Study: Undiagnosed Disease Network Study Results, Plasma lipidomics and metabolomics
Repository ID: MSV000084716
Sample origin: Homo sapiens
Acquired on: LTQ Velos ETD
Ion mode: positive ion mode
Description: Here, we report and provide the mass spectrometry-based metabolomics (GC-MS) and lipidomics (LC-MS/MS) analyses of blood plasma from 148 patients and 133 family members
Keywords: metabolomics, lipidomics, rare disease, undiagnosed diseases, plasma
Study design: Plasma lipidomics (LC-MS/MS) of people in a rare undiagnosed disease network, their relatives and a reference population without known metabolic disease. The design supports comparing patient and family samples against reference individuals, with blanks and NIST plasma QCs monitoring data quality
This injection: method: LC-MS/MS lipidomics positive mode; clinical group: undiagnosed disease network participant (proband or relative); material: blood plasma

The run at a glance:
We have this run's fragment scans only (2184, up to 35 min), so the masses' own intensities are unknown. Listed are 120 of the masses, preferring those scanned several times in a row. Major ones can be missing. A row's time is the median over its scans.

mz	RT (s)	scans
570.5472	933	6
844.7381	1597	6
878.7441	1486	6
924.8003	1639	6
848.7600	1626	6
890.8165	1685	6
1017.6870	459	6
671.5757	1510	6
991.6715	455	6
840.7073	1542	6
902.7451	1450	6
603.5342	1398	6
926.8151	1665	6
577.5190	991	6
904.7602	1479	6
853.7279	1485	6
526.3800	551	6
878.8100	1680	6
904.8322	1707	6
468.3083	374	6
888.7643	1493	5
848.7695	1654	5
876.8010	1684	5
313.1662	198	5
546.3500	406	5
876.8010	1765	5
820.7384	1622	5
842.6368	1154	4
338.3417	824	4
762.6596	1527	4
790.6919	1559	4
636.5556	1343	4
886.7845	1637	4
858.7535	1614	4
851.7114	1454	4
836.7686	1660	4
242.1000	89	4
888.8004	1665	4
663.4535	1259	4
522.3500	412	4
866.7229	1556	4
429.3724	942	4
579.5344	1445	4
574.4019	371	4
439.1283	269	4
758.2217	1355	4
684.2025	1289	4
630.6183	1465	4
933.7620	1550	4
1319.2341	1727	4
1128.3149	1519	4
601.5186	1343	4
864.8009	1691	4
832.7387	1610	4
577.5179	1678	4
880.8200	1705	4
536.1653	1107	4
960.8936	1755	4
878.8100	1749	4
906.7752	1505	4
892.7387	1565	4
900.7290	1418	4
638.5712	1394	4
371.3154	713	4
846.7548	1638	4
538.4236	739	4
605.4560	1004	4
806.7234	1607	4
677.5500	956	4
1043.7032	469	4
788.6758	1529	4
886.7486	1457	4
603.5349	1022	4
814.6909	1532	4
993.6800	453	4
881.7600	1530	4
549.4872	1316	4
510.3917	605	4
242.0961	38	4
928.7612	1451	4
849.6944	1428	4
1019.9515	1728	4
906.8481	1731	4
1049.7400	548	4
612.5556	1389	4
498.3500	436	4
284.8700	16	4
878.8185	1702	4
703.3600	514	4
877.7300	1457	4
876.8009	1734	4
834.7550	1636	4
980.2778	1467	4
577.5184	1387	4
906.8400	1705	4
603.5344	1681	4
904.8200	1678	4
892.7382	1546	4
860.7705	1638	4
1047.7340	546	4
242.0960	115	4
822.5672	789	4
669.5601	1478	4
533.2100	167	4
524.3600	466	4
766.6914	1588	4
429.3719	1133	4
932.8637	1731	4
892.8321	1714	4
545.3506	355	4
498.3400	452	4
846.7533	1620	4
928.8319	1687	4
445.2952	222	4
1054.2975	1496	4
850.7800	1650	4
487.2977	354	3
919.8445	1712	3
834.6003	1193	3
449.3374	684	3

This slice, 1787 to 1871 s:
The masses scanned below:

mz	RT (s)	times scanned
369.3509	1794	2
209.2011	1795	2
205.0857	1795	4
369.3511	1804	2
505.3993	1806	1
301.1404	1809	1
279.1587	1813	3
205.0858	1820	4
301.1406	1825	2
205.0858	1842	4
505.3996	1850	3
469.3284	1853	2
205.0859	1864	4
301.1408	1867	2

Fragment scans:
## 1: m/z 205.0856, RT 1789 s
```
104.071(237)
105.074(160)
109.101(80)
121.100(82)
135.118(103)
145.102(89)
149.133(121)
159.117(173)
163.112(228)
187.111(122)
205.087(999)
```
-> Tentative composition C12H13O3+. A better scan would help confirm this.

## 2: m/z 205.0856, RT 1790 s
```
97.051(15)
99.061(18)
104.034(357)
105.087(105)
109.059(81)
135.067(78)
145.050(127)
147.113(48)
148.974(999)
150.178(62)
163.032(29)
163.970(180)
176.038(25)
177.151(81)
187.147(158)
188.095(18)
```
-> Tentative composition C12H13O3+. A better scan would help confirm this. Some main peaks are unassigned, so the spectrum may be mixed.

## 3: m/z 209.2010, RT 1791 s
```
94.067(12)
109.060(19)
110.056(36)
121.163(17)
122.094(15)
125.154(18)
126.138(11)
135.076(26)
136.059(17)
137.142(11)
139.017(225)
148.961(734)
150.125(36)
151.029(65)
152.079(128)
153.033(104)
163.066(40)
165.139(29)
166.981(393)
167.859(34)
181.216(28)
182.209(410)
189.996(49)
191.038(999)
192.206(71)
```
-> Ion formula C13H25N2+; adduct and structure open. A better scan would help confirm this. Some main peaks are unassigned, so the spectrum may be mixed.

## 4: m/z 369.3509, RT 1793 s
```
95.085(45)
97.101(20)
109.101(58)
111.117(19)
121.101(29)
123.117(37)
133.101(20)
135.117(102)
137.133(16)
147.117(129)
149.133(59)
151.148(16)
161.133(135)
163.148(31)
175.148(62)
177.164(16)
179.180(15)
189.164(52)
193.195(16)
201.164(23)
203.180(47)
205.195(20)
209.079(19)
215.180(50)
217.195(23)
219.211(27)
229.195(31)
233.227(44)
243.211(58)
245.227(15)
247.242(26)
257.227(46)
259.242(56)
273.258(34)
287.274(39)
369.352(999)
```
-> Ion formula C27H45+; adduct and structure open.
Peaks: 369.352 C27H45+ precursor; 287.274 C21H35+; 273.258 C20H33+; 259.242 C19H31+; 257.227 C19H29+; 247.242 C18H31+; 245.227 C18H29+; 243.211 C18H27+; 233.227 C17H29+; 229.195 C17H25+; 219.211 C16H27+; 217.195 C16H25+; 215.180 C16H23+; 205.195 C15H25+; 203.180 C15H23+; 201.164 C15H21+; 193.195 C14H25+; 189.164 C14H21+; 179.180 C13H23+; 177.164 C13H21+; 175.148 C13H19+; 163.148 C12H19+; 161.133 C12H17+; 151.148 C11H19+; 149.133 C11H17+; 147.117 C11H15+; 137.133 C10H17+; 135.117 C10H15+; 133.101 C10H13+; 123.117 C9H15+; 121.101 C9H13+; 111.117 C8H15+; 109.101 C8H13+; 97.101 C7H13+; 95.085 C7H11+

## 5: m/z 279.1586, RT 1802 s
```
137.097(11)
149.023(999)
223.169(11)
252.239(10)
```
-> C16H23O4+; most likely C16H22O4 as [M+H]+. No structure assigned. Likely class: Benzene and substituted derivatives.
Peaks: 149.023 C8H5O3+

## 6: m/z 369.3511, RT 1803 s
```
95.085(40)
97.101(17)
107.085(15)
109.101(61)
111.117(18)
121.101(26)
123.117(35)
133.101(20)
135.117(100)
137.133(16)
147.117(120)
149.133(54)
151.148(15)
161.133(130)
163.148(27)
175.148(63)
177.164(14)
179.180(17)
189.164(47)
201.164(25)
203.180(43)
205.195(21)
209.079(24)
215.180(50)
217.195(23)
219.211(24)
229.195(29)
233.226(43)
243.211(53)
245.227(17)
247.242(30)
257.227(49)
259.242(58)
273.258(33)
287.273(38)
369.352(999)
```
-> Ion formula C27H45+; adduct and structure open.
Peaks: 369.352 C27H45+ precursor; 287.273 C21H35+; 273.258 C20H33+; 259.242 C19H31+; 257.227 C19H29+; 247.242 C18H31+; 245.227 C18H29+; 243.211 C18H27+; 233.226 C17H29+; 229.195 C17H25+; 219.211 C16H27+; 217.195 C16H25+; 215.180 C16H23+; 205.195 C15H25+; 203.180 C15H23+; 201.164 C15H21+; 189.164 C14H21+; 179.180 C13H23+; 177.164 C13H21+; 175.148 C13H19+; 163.148 C12H19+; 161.133 C12H17+; 151.148 C11H19+; 149.133 C11H17+; 147.117 C11H15+; 137.133 C10H17+; 135.117 C10H15+; 133.101 C10H13+; 123.117 C9H15+; 121.101 C9H13+; 111.117 C8H15+; 109.101 C8H13+; 107.085 C8H11+; 97.101 C7H13+; 95.085 C7H11+

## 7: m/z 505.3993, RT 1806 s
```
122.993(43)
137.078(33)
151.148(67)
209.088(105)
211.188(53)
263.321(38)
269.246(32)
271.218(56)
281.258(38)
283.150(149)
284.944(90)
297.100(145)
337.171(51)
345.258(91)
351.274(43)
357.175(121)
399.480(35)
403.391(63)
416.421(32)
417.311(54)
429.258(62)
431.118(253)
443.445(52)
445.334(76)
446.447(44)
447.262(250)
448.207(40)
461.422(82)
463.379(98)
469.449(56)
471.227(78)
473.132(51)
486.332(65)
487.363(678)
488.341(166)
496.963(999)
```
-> Tentative composition C30H53N2O4+. A better scan would help confirm this. Some main peaks are unassigned, so the spectrum may be mixed.

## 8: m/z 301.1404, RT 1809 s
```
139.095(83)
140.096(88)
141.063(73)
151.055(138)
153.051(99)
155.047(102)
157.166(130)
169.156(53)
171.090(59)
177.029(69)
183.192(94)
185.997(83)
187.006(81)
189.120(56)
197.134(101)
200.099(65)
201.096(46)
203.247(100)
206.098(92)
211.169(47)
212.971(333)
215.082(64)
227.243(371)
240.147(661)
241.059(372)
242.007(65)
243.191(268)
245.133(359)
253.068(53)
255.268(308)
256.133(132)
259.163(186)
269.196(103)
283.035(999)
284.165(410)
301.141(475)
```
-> Tentative composition C16H22NaO4+. A better scan would help confirm this. Some main peaks are unassigned, so the spectrum may be mixed.

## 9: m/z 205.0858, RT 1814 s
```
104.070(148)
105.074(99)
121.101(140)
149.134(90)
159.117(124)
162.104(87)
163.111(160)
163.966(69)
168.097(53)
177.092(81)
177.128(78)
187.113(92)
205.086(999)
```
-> Tentative composition C12H13O3+. A better scan would help confirm this.

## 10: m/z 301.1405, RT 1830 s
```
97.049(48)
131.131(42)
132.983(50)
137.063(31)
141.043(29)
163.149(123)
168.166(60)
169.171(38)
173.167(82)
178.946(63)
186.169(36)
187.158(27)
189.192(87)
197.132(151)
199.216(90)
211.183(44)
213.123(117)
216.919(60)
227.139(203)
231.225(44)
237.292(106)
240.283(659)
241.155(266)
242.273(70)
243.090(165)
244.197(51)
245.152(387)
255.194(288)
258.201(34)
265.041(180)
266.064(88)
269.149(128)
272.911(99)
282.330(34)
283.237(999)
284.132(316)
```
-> Tentative composition C16H22NaO4+. Some main peaks are unassigned, so the spectrum may be mixed.

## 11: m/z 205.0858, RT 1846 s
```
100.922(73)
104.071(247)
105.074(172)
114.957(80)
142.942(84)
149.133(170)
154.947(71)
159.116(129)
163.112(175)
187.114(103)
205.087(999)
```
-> Tentative composition C12H13O3+. A better scan would help confirm this.

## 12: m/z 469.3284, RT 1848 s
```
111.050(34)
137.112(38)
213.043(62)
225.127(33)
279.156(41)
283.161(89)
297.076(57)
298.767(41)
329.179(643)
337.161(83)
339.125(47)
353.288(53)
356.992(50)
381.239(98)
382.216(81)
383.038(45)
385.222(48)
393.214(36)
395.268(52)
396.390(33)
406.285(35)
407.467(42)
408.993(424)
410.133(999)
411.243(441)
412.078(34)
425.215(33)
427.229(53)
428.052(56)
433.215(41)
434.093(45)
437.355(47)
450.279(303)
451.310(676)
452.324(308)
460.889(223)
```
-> Tentative composition C28H46NaO4+. Another ion of the same compound would help confirm this. Some main peaks are unassigned, so the spectrum may be mixed.

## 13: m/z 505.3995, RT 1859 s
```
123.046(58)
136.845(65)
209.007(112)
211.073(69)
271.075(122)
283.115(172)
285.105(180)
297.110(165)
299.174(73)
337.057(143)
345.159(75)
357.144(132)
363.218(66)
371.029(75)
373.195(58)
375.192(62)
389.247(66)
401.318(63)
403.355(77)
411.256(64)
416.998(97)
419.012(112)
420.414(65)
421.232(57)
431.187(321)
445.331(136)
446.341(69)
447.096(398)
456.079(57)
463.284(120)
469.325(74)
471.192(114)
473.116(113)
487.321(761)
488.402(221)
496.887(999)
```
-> Tentative composition C30H53N2O4+. A better scan would help confirm this. Some main peaks are unassigned, so the spectrum may be mixed.

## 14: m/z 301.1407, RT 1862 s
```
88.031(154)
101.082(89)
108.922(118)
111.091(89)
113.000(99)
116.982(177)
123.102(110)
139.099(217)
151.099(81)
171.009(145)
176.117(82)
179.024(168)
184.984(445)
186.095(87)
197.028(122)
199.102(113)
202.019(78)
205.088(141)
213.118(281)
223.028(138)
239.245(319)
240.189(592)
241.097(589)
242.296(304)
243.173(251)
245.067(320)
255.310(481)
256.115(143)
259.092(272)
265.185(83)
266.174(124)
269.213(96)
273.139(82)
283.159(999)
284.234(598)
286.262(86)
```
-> Tentative composition C16H22NaO4+. A better scan would help confirm this. Some main peaks are unassigned, so the spectrum may be mixed.

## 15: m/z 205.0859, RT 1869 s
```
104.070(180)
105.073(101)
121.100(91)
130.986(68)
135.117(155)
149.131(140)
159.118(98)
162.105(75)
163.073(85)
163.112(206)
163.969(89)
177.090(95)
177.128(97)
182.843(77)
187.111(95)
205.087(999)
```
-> Tentative composition C12H13O3+. A better scan would help confirm this.

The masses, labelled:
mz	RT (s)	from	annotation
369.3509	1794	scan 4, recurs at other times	C27H45+ (perhaps background, or a peak's tail)
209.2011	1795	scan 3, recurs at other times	probably C13H25N2+ (the spectrum may be mixed) (perhaps background, or a peak's tail)
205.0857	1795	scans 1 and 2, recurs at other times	tentatively C12H13O3+ (perhaps background, or a peak's tail)
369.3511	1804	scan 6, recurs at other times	C27H45+ (perhaps background, or a peak's tail)
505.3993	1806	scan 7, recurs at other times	tentatively C30H53N2O4+ (the spectrum may be mixed) (perhaps background, or a peak's tail)
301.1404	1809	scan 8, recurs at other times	tentatively C16H22NaO4+ (the spectrum may be mixed) (perhaps background, or a peak's tail)
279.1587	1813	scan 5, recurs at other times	probably C16H22O4 [M+H]+ (perhaps background, or a peak's tail)
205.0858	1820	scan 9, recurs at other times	tentatively C12H13O3+ (perhaps background, or a peak's tail)
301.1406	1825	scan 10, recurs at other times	tentatively C16H22NaO4+ (the spectrum may be mixed) (perhaps background, or a peak's tail)
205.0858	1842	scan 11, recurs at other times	tentatively C12H13O3+ (perhaps background, or a peak's tail)
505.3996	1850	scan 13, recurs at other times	tentatively C30H53N2O4+ (the spectrum may be mixed) (perhaps background, or a peak's tail)
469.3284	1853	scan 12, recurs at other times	tentatively C28H46NaO4+ (the spectrum may be mixed) (perhaps background, or a peak's tail)
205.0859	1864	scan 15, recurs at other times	tentatively C12H13O3+ (perhaps background, or a peak's tail)
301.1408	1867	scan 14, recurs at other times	tentatively C16H22NaO4+ (the spectrum may be mixed) (perhaps background, or a peak's tail)